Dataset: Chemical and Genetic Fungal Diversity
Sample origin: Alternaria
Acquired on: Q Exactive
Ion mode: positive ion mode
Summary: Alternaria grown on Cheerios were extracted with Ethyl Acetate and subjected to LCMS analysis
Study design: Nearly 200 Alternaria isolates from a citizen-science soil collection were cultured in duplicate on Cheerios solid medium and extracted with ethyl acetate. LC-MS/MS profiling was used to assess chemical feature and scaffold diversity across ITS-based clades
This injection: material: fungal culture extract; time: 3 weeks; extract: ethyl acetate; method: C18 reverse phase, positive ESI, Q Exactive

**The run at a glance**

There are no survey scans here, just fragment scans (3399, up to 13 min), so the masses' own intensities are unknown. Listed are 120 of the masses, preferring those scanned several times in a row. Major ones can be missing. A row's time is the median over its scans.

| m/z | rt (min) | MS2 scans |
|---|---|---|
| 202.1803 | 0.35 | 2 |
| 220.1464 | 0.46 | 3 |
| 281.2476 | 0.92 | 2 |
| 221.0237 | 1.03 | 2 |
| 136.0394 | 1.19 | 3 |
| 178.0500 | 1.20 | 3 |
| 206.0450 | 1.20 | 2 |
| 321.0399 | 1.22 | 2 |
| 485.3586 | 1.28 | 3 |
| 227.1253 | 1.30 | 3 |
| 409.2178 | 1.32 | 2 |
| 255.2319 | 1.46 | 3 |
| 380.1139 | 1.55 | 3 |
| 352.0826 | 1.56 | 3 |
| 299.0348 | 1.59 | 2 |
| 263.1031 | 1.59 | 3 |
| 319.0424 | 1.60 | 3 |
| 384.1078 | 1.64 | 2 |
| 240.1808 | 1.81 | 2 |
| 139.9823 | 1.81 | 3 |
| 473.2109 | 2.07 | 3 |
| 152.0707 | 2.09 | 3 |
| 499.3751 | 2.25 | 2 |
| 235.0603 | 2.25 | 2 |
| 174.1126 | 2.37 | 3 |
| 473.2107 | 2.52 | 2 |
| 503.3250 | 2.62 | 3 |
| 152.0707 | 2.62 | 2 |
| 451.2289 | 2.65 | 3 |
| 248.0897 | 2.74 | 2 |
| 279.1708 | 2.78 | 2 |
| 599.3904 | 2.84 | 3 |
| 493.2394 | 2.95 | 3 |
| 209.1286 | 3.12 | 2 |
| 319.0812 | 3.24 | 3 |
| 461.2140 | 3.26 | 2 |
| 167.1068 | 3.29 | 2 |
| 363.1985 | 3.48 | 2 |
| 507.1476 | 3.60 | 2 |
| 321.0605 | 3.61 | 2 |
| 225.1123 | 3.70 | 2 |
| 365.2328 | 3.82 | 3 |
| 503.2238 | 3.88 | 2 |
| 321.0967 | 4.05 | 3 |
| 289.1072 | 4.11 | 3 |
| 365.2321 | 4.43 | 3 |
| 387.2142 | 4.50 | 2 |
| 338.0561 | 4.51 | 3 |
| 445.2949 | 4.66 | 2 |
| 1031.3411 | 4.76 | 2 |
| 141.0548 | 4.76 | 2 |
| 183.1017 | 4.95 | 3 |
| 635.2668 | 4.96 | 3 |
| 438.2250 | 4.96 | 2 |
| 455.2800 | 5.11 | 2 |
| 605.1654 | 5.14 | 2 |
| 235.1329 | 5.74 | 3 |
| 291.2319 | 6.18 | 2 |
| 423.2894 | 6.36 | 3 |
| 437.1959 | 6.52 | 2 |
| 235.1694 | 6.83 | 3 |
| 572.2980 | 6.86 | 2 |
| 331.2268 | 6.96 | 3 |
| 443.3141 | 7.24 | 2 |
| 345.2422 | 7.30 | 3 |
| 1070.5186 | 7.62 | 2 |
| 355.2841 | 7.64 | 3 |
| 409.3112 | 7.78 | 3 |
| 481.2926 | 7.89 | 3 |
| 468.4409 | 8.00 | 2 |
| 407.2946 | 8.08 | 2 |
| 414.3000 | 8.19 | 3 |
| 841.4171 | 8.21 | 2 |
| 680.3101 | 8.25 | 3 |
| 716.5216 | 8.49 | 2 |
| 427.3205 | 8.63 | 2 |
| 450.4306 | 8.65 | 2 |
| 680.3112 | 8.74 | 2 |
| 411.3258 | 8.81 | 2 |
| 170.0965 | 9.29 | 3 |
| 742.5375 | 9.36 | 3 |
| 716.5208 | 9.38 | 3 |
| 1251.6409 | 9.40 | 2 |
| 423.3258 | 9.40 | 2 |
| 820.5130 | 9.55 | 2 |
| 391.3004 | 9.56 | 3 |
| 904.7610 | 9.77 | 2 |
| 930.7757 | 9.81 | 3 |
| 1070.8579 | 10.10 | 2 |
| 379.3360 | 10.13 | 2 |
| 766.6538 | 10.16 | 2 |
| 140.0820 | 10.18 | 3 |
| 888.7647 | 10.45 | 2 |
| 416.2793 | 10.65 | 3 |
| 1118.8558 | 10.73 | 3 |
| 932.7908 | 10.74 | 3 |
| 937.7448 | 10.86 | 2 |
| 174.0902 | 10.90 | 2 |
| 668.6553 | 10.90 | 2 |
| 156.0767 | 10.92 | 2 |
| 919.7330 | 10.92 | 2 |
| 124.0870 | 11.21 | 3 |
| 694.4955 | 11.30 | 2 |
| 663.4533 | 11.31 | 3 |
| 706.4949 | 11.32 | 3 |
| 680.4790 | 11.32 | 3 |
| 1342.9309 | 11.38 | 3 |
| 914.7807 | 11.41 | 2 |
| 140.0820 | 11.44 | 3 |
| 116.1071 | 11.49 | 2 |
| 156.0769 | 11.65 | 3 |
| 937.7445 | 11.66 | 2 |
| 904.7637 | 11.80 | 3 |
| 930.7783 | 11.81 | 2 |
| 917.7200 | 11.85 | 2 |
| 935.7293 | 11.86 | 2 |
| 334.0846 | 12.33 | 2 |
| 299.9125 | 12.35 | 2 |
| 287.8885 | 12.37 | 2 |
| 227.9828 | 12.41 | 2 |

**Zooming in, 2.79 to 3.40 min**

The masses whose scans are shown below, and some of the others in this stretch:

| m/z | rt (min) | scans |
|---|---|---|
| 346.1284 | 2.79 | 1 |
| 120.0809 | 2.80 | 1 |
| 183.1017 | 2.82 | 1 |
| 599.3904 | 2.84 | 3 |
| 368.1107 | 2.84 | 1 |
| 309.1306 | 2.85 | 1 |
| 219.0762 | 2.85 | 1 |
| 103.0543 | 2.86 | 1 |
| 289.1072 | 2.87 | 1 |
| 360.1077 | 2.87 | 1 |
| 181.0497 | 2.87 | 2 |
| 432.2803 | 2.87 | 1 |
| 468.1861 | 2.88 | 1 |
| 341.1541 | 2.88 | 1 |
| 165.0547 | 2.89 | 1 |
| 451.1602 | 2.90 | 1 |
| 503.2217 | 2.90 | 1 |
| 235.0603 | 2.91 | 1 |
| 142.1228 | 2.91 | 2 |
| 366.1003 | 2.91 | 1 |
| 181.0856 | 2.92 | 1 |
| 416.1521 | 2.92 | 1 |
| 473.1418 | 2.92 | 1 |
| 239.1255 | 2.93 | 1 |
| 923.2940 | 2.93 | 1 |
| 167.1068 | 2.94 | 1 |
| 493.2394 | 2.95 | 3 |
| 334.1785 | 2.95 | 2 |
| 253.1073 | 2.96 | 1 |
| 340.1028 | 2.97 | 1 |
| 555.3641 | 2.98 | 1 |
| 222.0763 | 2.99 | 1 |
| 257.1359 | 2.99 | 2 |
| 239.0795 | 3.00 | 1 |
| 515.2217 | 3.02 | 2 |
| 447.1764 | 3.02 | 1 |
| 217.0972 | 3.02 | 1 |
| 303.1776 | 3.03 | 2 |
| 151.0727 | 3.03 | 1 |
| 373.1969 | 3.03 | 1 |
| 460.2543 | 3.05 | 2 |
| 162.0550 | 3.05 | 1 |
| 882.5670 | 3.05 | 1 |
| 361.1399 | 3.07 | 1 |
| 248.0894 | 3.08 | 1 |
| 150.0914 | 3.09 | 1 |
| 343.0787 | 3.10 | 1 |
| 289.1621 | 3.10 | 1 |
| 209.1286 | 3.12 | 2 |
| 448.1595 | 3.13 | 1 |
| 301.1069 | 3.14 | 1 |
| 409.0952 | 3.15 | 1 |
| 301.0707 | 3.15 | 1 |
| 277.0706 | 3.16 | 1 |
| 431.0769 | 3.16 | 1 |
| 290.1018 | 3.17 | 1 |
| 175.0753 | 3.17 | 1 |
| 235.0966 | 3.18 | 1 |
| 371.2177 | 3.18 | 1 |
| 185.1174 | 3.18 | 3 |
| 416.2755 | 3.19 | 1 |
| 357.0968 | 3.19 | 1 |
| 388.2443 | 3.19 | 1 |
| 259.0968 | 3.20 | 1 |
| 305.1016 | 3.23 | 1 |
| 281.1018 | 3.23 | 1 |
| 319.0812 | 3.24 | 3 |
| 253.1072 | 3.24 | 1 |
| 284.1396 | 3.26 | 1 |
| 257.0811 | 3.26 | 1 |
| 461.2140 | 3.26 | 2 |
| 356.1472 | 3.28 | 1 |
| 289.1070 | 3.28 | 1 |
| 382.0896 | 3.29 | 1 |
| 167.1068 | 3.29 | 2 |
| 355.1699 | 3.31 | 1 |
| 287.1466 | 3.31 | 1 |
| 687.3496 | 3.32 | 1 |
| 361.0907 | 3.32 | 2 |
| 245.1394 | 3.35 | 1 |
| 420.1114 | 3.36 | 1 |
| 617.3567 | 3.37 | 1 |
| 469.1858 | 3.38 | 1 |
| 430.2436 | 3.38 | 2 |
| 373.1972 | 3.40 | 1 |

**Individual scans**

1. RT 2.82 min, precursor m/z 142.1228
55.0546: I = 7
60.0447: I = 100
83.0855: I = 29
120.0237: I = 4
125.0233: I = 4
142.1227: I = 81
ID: Ion C8H16NO+, likely [M+H]+ of C8H15NO; structure open. (p = 0.93).
Chance of each structure for C8H15NO [M+H]+:
- N-Cyclohexylacetamide, CC(=O)NC1CCCCC1: 0.47
- none of these: 0.53
Peak assignments:
- 55.0546 C4H7+ (C4H9NO lost)
- 60.0447 C2H6NO+ (C6H10 lost)
- 83.0855 C6H11+ (C2H5NO lost)
- 142.1227 precursor

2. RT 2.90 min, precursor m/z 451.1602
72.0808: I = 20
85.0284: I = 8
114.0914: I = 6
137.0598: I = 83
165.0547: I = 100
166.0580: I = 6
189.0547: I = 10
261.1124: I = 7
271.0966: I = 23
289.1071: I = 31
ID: Ion C22H27O10+, likely [M+H]+ of C22H26O10; structure open. (p = 0.82).
Peak assignments:
- 85.0284 C4H5O2+
- 137.0598 C8H9O2+
- 165.0547 C9H9O3+
- 189.0547 C11H9O3+
- 261.1124 C15H17O4+
- 271.0966 C16H15O4+
- 289.1071 C16H17O5+

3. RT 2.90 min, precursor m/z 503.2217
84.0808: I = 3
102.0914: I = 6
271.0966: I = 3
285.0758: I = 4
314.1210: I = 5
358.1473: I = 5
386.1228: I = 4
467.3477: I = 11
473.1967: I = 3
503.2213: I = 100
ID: Fragments with one fitting formula: 102.0914 C5H12NO+, 84.0808 C5H10N+. Possible markers: 84.0808 (lysine or pipecolate immonium).

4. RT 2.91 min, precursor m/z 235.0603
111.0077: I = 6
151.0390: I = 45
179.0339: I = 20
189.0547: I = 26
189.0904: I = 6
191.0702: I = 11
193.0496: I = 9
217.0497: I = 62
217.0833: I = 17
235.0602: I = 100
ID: The ion is C12H11O5+. May be an in-source fragment. (p = 1.00).
Peak assignments:
- 111.0077 C5H3O3+
- 151.0390 C8H7O3+ (C4H4O2 lost)
- 179.0339 C9H7O4+ (C3H4O lost)
- 189.0547 C11H9O3+ (CH2O2 lost)
- 191.0702 C11H11O3+ (CO2 lost)
- 193.0496 C10H9O4+ (C2H2O lost)
- 217.0497 C12H9O4+ (H2O lost)
- 235.0602 precursor

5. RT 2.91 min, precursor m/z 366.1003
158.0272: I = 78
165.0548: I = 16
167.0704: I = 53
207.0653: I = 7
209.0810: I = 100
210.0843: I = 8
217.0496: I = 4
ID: Ion C17H20NO6S+, likely [M+H]+ of C17H19NO6S; structure open. (p = 0.76).
Peak assignments:
- 158.0272 C6H8NO2S+
- 165.0548 C9H9O3+
- 167.0704 C9H11O3+
- 207.0653 C11H11O4+
- 209.0810 C11H13O4+
- 217.0496 C12H9O4+

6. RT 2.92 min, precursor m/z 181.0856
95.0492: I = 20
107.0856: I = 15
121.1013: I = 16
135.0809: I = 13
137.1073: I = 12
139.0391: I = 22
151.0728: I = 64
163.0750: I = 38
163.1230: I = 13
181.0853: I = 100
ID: Ion C10H13O3+, likely [M+H]+ of C10H12O3; structure open. (p = 0.72).
Peak assignments:
- 95.0492 C6H7O+ (C4H6O2 lost)
- 107.0856 C8H11+ (C2H2O3 lost)
- 135.0809 C9H11O+ (CH2O2 lost)
- 139.0391 C7H7O3+ (C3H6 lost)
- 163.0750 C10H11O2+ (H2O lost)
- 181.0853 precursor

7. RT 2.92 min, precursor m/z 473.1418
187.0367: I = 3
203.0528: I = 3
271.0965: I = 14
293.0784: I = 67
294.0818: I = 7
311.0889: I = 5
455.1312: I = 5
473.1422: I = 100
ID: Elutes with scan 2, and together they fit one molecule, C22H26O10, as [M+H]+ there and [M+Na]+ here. So this ion is probably C22H26NaO10+.
Peak assignments:
- 187.0367 C9H8NaO3+
- 203.0528 C6H12NaO6+
- 271.0965 C16H15O4+
- 293.0784 C16H14NaO4+
- 311.0889 C16H16NaO5+
- 455.1312 C22H24NaO9+ (H2O lost)
- 473.1422 precursor

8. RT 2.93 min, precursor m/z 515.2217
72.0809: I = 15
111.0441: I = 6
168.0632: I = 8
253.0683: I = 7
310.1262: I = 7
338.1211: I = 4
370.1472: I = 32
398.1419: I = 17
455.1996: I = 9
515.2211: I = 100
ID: Ion formula probably C21H36N2NaO11+. (p = 0.79).
Peak assignments:
- 72.0809 C4H10N+
- 111.0441 C6H7O2+
- 168.0632 C6H11NNaO3+
- 253.0683 C10H14NaO6+
- 310.1262 C13H21NNaO6+
- 338.1211 C14H21NNaO7+
- 370.1472 C15H25NNaO8+
- 398.1419 C16H25NNaO9+
- 455.1996 C19H32N2NaO9+ (C2H4O2 lost)
- 515.2211 precursor

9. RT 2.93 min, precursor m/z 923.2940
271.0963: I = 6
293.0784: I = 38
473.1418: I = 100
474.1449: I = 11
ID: Appears at about the same time as scan 2, and together they fit one molecule, C22H26O10, as [M+H]+ there and [2M+Na]+ here. The ion is then C44H52NaO20+.
Peak assignments:
- 271.0963 C16H15O4+
- 293.0784 C16H14NaO4+
- 473.1418 C22H26NaO10+

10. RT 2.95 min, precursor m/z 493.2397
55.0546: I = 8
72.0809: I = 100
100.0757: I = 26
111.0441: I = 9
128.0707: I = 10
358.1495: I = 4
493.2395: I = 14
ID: Ion formula probably C21H37N2O11+. This ion alone may not settle the call. (p = 0.78).
Peak assignments:
- 55.0546 C4H7+
- 72.0809 C4H10N+
- 100.0757 C5H10NO+
- 111.0441 C6H7O2+
- 128.0707 C6H10NO2+
- 358.1495 C16H24NO8+
- 493.2395 precursor

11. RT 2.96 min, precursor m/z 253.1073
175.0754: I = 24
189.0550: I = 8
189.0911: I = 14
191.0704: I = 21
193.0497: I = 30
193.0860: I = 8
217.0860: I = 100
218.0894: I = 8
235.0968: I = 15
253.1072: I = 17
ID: Ion C13H17O5+, likely [M+H]+ of C13H16O5; structure open. (p = 1.00).
Chance of each structure for C13H16O5 [M+H]+:
- CC(O)CC1(O)CC(=O)c2c(O)cc(O)cc2C1 (in silico): 0.15
- none of these: 0.85
Peak assignments:
- 175.0754 C11H11O2+ (C2H6O3 lost)
- 189.0550 C11H9O3+
- 189.0911 C12H13O2+ (CH2O2 + H2O lost)
- 191.0704 C11H11O3+ (C2H6O2 lost)
- 193.0497 C10H9O4+ (C3H8O lost)
- 193.0860 C11H13O3+ (C2H4O2 lost)
- 217.0860 C13H13O3+ (2 H2O lost)
- 235.0968 C13H15O4+ (H2O lost)
- 253.1072 precursor

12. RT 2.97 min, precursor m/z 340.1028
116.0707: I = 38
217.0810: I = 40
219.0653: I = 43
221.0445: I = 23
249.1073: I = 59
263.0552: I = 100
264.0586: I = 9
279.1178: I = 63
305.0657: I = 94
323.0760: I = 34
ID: The ion is C15H18NO8+. (p = 1.00).
Peak assignments:
- 219.0653 C12H11O4+
- 221.0445 C11H9O5+
- 263.0552 C13H11O6+ (C2H7NO2 lost)
- 305.0657 C15H13O7+ (H2O + NH3 lost)
- 323.0760 C15H15O8+ (NH3 lost)

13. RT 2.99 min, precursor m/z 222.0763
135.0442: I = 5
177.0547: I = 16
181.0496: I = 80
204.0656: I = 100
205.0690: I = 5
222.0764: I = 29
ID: Ion formula probably C11H12NO4+. (p = 0.83).
Peak assignments:
- 135.0442 C8H7O2+ (C3H5NO2 lost)
- 177.0547 C10H9O3+ (CH3NO lost)
- 181.0496 C9H9O4+ (C2H3N lost)
- 204.0656 C11H10NO3+ (H2O lost)
- 222.0764 precursor

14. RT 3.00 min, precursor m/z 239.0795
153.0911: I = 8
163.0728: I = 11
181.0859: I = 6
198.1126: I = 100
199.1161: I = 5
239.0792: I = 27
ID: The ion is C12H12N2NaO2+. This ion alone may not settle the call. Much of the strong signal is not assigned to this ion.

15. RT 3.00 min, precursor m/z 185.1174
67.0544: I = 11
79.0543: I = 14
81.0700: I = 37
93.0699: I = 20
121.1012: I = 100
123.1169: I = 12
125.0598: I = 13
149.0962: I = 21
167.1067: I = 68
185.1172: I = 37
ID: The ion is C10H17O3+. (p = 1.00).
Peak assignments:
- 67.0544 C5H7+
- 79.0543 C6H7+
- 81.0700 C6H9+
- 93.0699 C7H9+ (C3H8O3 lost)
- 121.1012 C9H13+ (CH2O2 + H2O lost)
- 123.1169 C9H15+ (CH2O3 lost)
- 125.0598 C7H9O2+ (C3H8O lost)
- 149.0962 C10H13O+ (2 H2O lost)
- 167.1067 C10H15O2+ (H2O lost)
- 185.1172 precursor

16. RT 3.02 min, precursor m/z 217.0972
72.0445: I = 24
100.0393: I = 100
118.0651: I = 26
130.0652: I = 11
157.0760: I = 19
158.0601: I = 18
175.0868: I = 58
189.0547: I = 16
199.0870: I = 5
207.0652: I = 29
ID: The ion is C12H13N2O2+. (p = 1.00). Likely class: Indoles and derivatives.
Peak assignments:
- 72.0445 C3H6NO+
- 100.0393 C4H6NO2+
- 118.0651 C8H8N+ (C4H5NO2 lost)
- 130.0652 C9H8N+ (C3H5NO2 lost)
- 157.0760 C10H9N2+ (C2H4O2 lost)
- 158.0601 C10H8NO+ (C2H5NO lost)
- 175.0868 C10H11N2O+ (C2H2O lost)
- 199.0870 C12H11N2O+ (H2O lost)

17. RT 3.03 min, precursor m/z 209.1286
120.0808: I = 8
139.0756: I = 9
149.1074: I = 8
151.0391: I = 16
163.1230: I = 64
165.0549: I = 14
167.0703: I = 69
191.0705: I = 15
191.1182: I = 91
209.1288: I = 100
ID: The ion is C11H17N2O2+. (p = 0.99).
Peak assignments:
- 120.0808 C8H10N+ (C3H7NO2 lost)
- 139.0756 C8H11O2+ (C3H6N2 lost)
- 149.1074 C9H13N2+ (C2H4O2 lost)
- 163.1230 C10H15N2+ (CH2O2 lost)
- 191.1182 C11H15N2O+ (H2O lost)
- 209.1288 precursor

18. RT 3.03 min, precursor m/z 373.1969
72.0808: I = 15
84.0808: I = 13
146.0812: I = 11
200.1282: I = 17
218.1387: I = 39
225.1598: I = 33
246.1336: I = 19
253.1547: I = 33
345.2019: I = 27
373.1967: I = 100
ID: Ion C17H29N2O7+, likely [M+H]+ of C17H28N2O7; structure open. (p = 0.85).
Peak assignments:
- 72.0808 C4H10N+
- 84.0808 C5H10N+
- 146.0812 C6H12NO3+
- 200.1282 C10H18NO3+
- 218.1387 C10H20NO4+
- 225.1598 C12H21N2O2+
- 246.1336 C11H20NO5+
- 253.1547 C13H21N2O3+
- 345.2019 C16H29N2O6+ (CO lost)
- 373.1967 precursor

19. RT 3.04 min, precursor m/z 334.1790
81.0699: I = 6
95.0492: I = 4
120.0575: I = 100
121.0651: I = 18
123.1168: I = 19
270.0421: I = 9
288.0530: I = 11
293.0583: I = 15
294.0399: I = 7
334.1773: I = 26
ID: Ion C16H29ClNO4+, likely [M+H]+ of C16H28ClNO4; structure open. (p = 0.70).
Chance of each structure for C16H28ClNO4 [M+H]+:
- CC1(C)CC(OC(=O)CCCC(=O)O)CC(C)(C)N1CCCl (in silico): 0.14
- none of these: 0.86
Peak assignments:
- 81.0699 C6H9+
- 95.0492 C6H7O+
- 120.0575 C5H11ClN+
- 121.0651 C8H9O+
- 123.1168 C9H15+
- 334.1773 precursor

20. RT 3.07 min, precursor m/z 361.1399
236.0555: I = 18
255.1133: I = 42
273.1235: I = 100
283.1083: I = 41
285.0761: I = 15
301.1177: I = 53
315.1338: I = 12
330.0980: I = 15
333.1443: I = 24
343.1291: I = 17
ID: Mass differences fit H2O to 343.1291, CO to 333.1443, CH5N to 330.0980, C2H4O2 to 301.1177. Ranked ion formulas (unconfirmed): C18H21N2O6+, score 0.85. Top candidate: [M+H]+ of C18H20N2O6. Under C18H21N2O6+: fragment formulas: 343.1291 C18H19N2O5+, 333.1443 C17H21N2O5+, 330.0980 C17H16NO6+, 315.1338 C17H19N2O4+, 301.1177 C16H17N2O4+, 285.0761 C16H13O5+, 283.1083 C16H15N2O3+, 273.1235 C15H17N2O3+, 255.1133 C15H15N2O2+, 236.0555 C11H10NO5+.

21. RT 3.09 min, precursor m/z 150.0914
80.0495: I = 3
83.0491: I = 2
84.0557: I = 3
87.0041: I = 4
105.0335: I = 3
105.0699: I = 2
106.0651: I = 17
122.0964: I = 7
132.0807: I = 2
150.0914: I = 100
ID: The ion is C9H12NO+. (p = 0.99).
Peak assignments:
- 80.0495 C5H6N+ (C4H6O lost)
- 83.0491 C5H7O+ (C4H5N lost)
- 105.0335 C7H5O+ (C2H7N lost)
- 105.0699 C8H9+ (CH3NO lost)
- 106.0651 C7H8N+ (C2H4O lost)
- 122.0964 C8H12N+ (CO lost)
- 132.0807 C9H10N+ (H2O lost)
- 150.0914 precursor

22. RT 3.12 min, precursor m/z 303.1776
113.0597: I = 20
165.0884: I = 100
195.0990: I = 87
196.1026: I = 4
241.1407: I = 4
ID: The ion is C11H23N6O4+. (p = 0.90).
Peak assignments:
- 113.0597 C6H9O2+
- 165.0884 C6H9N6+
- 241.1407 C9H17N6O2+ (C2H6O2 lost)

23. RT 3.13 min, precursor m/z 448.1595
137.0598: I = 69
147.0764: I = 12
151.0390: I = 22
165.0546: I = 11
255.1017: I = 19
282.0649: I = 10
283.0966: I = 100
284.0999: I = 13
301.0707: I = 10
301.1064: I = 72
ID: Ion formula probably C22H26NO9+. (p = 0.83).
Peak assignments:
- 137.0598 C8H9O2+
- 151.0390 C8H7O3+
- 165.0546 C9H9O3+
- 255.1017 C16H15O3+
- 283.0966 C17H15O4+
- 301.0707 C16H13O6+
- 301.1064 C17H17O5+

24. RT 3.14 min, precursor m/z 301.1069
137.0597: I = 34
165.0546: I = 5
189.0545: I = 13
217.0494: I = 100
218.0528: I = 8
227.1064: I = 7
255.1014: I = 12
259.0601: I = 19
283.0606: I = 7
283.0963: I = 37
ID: The ion is C17H17O5+. (p = 0.99).
Peak assignments:
- 137.0597 C8H9O2+
- 165.0546 C9H9O3+
- 189.0545 C11H9O3+
- 217.0494 C12H9O4+ (C5H8O lost)
- 227.1064 C15H15O2+ (C2H2O3 lost)
- 255.1014 C16H15O3+ (CH2O2 lost)
- 259.0601 C14H11O5+ (C3H6 lost)
- 283.0963 C17H15O4+ (H2O lost)

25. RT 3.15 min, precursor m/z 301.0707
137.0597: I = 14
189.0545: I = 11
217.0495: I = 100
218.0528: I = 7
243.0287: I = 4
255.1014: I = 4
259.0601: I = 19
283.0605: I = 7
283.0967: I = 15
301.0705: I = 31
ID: The ion is C16H13O6+. (p = 1.00).
Peak assignments:
- 137.0597 C8H9O2+
- 189.0545 C11H9O3+
- 217.0495 C12H9O4+ (C4H4O2 lost)
- 243.0287 C13H7O5+ (C3H6O lost)
- 259.0601 C14H11O5+ (C2H2O lost)
- 283.0605 C16H11O5+ (H2O lost)
- 301.0705 precursor

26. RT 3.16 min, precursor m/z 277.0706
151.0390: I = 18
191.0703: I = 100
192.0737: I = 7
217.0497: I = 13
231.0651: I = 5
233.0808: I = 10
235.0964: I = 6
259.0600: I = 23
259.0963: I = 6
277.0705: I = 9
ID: Ion C14H13O6+, likely [M+H]+ of C14H12O6; structure open. (p = 0.97).
Chance of each structure for C14H12O6 [M+H]+:
- Cc1cc2cc(O)cc(O)c2c(O)c1C(=O)CC(=O)O: 0.18
- 4-(7-hydroxy-5-methyl-4-oxochromen-2-yl)-3-oxobutanoic acid, Cc1cc(O)cc2oc(CC(=O)CC(=O)O)cc(=O)c12 (in silico): 0.15
- none of these: 0.67
Peak assignments:
- 151.0390 C8H7O3+
- 191.0703 C11H11O3+ (C3H2O3 lost)
- 217.0497 C12H9O4+ (C2H4O2 lost)
- 231.0651 C13H11O4+ (CH2O2 lost)
- 233.0808 C13H13O4+ (CO2 lost)
- 259.0600 C14H11O5+ (H2O lost)
- 277.0705 precursor

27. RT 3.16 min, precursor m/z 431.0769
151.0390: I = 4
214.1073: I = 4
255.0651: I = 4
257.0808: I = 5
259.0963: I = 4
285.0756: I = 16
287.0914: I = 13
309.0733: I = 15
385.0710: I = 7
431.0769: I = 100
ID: Ion formula probably C19H20NaO8S+. This ion alone may not settle the call. (p = 0.63).
Peak assignments:
- 151.0390 C8H7O3+
- 255.0651 C15H11O4+
- 257.0808 C15H13O4+
- 259.0963 C15H15O4+
- 285.0756 C16H13O5+
- 287.0914 C16H15O5+
- 309.0733 C16H14NaO5+
- 385.0710 C18H18NaO6S+ (CH2O2 lost)
- 431.0769 precursor

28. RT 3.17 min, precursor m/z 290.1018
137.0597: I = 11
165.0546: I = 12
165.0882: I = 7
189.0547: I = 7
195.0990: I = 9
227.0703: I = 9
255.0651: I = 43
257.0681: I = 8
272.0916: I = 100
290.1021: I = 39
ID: The ion is C15H16NO5+. (p = 1.00).
Peak assignments:
- 137.0597 C8H9O2+
- 165.0546 C9H9O3+
- 189.0547 C11H9O3+
- 227.0703 C14H11O3+ (CH5NO2 lost)
- 255.0651 C15H11O4+ (H2O + NH3 lost)
- 272.0916 C15H14NO4+ (H2O lost)
- 290.1021 precursor

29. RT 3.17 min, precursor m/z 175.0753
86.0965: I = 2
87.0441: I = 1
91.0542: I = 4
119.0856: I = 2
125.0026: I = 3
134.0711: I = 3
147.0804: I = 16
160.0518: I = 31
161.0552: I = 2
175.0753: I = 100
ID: The ion is C11H11O2+. (p = 1.00).
Chance of each structure for C11H10O2 [M+H]+:
- 4-Methoxy-1-naphthol, COc1ccc(O)c2ccccc12: 0.37
- 8-Methoxynaphthalene-1-ol, COc1cccc2cccc(O)c12: 0.06
- 5-methoxynaphthalen-1-ol, COc1cccc2c(O)cccc12: 0.06
- none of these: 0.51
Peak assignments:
- 87.0441 C4H7O2+ (C7H4 lost)
- 91.0542 C7H7+ (C4H4O2 lost)
- 119.0856 C9H11+ (C2O2 lost)
- 147.0804 C10H11O+ (CO lost)
- 160.0518 C10H8O2+•
- 175.0753 precursor

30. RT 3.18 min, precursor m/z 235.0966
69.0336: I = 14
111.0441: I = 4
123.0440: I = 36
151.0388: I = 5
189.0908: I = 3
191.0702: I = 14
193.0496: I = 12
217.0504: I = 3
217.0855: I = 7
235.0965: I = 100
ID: The ion is C13H15O4+. (p = 1.00).
Peak assignments:
- 69.0336 C4H5O+
- 111.0441 C6H7O2+
- 123.0440 C7H7O2+
- 151.0388 C8H7O3+ (C5H8O lost)
- 189.0908 C12H13O2+ (CH2O2 lost)
- 191.0702 C11H11O3+ (C2H4O lost)
- 193.0496 C10H9O4+ (C3H6 lost)
- 217.0855 C13H13O3+ (H2O lost)
- 235.0965 precursor

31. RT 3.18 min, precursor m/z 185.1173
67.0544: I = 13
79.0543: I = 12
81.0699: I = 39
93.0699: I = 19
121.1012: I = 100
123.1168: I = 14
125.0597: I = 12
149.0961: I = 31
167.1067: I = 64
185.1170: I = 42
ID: Ion C10H17O3+, likely [M+H]+ of C10H16O3; structure open. (p = 0.94).
Peak assignments:
- 67.0544 C5H7+
- 79.0543 C6H7+
- 81.0699 C6H9+
- 93.0699 C7H9+ (C3H8O3 lost)
- 121.1012 C9H13+ (CH2O2 + H2O lost)
- 123.1168 C9H15+ (CH2O3 lost)
- 125.0597 C7H9O2+ (C3H8O lost)
- 149.0961 C10H13O+ (2 H2O lost)
- 167.1067 C10H15O2+ (H2O lost)
- 185.1170 precursor

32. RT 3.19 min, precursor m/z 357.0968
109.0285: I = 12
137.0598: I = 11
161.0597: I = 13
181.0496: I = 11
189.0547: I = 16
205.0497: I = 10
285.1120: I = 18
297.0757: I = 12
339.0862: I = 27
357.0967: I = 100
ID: The ion is C19H17O7+. (p = 1.00).
Peak assignments:
- 109.0285 C6H5O2+
- 137.0598 C8H9O2+
- 161.0597 C10H9O2+
- 181.0496 C9H9O4+
- 189.0547 C11H9O3+
- 205.0497 C11H9O4+
- 285.1120 C17H17O4+ (C2O3 lost)
- 297.0757 C17H13O5+ (C2H4O2 lost)
- 339.0862 C19H15O6+ (H2O lost)
- 357.0967 precursor

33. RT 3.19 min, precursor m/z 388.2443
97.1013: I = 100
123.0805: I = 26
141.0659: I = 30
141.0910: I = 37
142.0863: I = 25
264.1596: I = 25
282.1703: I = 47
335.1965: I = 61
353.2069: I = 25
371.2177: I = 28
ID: Ion C18H34N3O6+, likely [M+NH4]+ of C18H30N2O6; structure open. (p = 0.80).
Peak assignments:
- 97.1013 C7H13+
- 123.0805 C8H11O+
- 141.0659 C6H9N2O2+
- 141.0910 C8H13O2+
- 142.0863 C7H12NO2+
- 264.1596 C15H22NO3+
- 282.1703 C15H24NO4+
- 335.1965 C18H27N2O4+ (2 H2O + NH3 lost)
- 353.2069 C18H29N2O5+ (H2O + NH3 lost)
- 371.2177 C18H31N2O6+ (NH3 lost)

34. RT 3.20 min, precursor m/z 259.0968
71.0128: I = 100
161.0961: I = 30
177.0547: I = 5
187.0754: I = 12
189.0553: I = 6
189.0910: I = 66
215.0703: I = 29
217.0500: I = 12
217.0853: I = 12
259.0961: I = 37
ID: The ion is C15H15O4+. (p = 0.99).
Peak assignments:
- 71.0128 C3H3O2+
- 161.0961 C11H13O+ (C4H2O3 lost)
- 177.0547 C10H9O3+ (C5H6O lost)
- 187.0754 C12H11O2+ (C3H4O2 lost)
- 189.0553 C11H9O3+ (C4H6O lost)
- 189.0910 C12H13O2+ (C3H2O2 lost)
- 215.0703 C13H11O3+ (C2H4O lost)
- 217.0500 C12H9O4+ (C3H6 lost)
- 217.0853 C13H13O3+ (C2H2O lost)
- 259.0961 precursor

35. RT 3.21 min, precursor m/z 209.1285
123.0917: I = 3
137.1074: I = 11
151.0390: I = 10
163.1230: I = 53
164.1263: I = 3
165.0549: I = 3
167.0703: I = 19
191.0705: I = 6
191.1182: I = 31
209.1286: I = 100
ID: The ion is C11H17N2O2+. (p = 0.98).
Peak assignments:
- 123.0917 C7H11N2+ (C4H6O2 lost)
- 137.1074 C8H13N2+ (C3H4O2 lost)
- 163.1230 C10H15N2+ (CH2O2 lost)
- 191.1182 C11H15N2O+ (H2O lost)
- 209.1286 precursor

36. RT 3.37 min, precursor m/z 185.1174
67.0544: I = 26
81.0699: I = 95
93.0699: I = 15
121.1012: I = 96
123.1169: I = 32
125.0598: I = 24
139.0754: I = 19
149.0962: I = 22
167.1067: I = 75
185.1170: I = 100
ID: Ion C10H17O3+, likely [M+H]+ of C10H16O3; structure open. (p = 0.94).
Peak assignments:
- 67.0544 C5H7+
- 81.0699 C6H9+
- 93.0699 C7H9+ (C3H8O3 lost)
- 121.1012 C9H13+ (CH2O2 + H2O lost)
- 123.1169 C9H15+ (CH2O3 lost)
- 125.0598 C7H9O2+ (C3H8O lost)
- 139.0754 C8H11O2+ (C2H6O lost)
- 149.0962 C10H13O+ (2 H2O lost)
- 167.1067 C10H15O2+ (H2O lost)
- 185.1170 precursor

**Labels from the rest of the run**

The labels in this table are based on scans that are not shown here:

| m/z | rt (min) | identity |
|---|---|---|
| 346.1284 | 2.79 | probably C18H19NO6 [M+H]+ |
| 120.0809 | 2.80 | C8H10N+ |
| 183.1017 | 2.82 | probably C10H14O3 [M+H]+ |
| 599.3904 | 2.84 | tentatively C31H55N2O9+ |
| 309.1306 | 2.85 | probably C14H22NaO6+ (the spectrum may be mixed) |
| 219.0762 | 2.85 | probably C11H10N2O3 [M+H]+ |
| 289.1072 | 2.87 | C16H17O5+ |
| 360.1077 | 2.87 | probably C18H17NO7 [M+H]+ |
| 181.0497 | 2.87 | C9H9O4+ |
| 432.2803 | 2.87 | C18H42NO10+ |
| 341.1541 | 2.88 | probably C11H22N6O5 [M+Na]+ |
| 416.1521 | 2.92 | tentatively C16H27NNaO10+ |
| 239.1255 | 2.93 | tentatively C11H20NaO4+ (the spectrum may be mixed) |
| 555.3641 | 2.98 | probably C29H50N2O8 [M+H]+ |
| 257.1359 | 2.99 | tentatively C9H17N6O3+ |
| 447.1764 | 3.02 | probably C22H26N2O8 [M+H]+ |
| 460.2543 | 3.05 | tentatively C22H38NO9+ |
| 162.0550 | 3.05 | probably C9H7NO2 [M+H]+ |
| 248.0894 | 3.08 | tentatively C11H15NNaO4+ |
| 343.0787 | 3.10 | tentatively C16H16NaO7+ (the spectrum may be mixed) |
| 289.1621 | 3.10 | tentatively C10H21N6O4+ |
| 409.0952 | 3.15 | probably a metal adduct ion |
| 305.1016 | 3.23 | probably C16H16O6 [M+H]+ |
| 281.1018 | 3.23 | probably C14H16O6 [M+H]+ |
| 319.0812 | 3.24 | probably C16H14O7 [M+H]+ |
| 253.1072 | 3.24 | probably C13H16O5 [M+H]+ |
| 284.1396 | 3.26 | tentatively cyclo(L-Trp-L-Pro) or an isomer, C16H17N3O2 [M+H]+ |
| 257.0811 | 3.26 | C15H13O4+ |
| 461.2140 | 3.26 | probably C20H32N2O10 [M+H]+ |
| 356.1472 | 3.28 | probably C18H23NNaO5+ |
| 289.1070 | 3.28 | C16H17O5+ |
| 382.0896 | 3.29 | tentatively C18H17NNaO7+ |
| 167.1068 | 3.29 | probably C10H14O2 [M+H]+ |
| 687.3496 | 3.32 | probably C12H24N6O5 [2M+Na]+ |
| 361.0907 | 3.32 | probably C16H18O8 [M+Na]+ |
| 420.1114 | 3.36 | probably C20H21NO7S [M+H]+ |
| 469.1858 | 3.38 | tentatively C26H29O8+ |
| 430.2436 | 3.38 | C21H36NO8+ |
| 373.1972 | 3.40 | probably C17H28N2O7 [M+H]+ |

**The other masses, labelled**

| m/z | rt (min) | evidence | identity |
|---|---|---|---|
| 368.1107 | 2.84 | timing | probably [M+Na]+ of the molecule that gives 346.1284 (C18H19NO6) |
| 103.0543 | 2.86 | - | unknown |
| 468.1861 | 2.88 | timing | probably [M+NH4]+ of the molecule that gives 451.1602 (C22H26O10) |
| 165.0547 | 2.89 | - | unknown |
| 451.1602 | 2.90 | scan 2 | probably C22H26O10 [M+H]+ |
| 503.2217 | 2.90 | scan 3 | unknown |
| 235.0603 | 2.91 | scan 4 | C12H11O5+ |
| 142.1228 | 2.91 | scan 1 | probably C8H15NO [M+H]+ |
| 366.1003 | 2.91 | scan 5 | probably C17H19NO6S [M+H]+ |
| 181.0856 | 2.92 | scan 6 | probably C10H12O3 [M+H]+ |
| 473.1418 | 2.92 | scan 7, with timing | probably [M+Na]+ of the molecule that gives 451.1602 (C22H26O10) |
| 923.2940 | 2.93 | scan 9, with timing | probably [2M+Na]+ of the molecule that gives 451.1602 (C22H26O10) |
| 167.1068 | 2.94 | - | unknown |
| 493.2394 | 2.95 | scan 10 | tentatively C21H37N2O11+ |
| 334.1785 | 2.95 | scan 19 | probably C16H28ClNO4 [M+H]+ |
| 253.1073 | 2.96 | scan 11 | probably C13H16O5 [M+H]+ |
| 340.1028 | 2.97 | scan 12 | C15H18NO8+ |
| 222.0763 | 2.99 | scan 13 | tentatively C11H12NO4+ |
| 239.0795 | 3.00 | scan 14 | probably C12H12N2NaO2+ (the spectrum may be mixed) |
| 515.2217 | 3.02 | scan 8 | tentatively C21H36N2NaO11+ |
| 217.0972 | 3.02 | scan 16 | C12H13N2O2+ |
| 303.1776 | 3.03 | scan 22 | C11H23N6O4+ |
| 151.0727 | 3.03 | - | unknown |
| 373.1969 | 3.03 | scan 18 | probably C17H28N2O7 [M+H]+ |
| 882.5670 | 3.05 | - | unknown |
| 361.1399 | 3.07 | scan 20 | unknown |
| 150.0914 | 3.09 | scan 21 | C9H12NO+ |
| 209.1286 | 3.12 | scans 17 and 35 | C11H17N2O2+ |
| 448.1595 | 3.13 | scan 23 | tentatively C22H26NO9+ |
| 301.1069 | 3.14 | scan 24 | C17H17O5+ |
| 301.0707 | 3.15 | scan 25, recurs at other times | C16H13O6+ (perhaps background, or a peak's tail) |
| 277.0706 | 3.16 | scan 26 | probably C14H12O6 [M+H]+ |
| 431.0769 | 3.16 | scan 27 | tentatively C19H20NaO8S+ |
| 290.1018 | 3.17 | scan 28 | C15H16NO5+ |
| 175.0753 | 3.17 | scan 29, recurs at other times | C11H11O2+ (perhaps background, or a peak's tail) |
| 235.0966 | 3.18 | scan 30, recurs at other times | C13H15O4+ (perhaps background, or a peak's tail) |
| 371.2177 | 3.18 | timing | probably [M+H]+ of the molecule that gives 388.2443 (C18H30N2O6) |
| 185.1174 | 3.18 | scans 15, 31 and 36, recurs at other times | probably C10H16O3 [M+H]+ (perhaps background, or a peak's tail) |
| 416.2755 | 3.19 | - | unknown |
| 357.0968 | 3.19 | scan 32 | C19H17O7+ |
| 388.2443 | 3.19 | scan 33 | probably C18H30N2O6 [M+NH4]+ |
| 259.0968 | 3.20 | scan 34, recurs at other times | C15H15O4+ (perhaps background, or a peak's tail) |
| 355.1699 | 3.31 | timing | probably [M+Na]+ of the molecule that gives 687.3496 (C12H24N6O5) |
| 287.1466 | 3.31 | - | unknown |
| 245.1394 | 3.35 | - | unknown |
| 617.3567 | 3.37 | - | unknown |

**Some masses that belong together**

- At 2.79 min, 2 masses probably come from one molecule, C18H19NO6: 346.1284 [M+H]+ and 368.1107 [M+Na]+.
- At 2.90 min, 4 masses probably come from one molecule, C22H26O10: 451.1602 [M+H]+, 473.1418 [M+Na]+, 468.1861 [M+NH4]+ and 923.2940 [2M+Na]+.
- At 3.19 min, 2 masses probably come from one molecule, C18H30N2O6: 388.2443 [M+NH4]+ and 371.2177 [M+H]+.
- At 3.32 min, 2 masses probably come from one molecule, C12H24N6O5: 687.3496 [2M+Na]+ and 355.1699 [M+Na]+.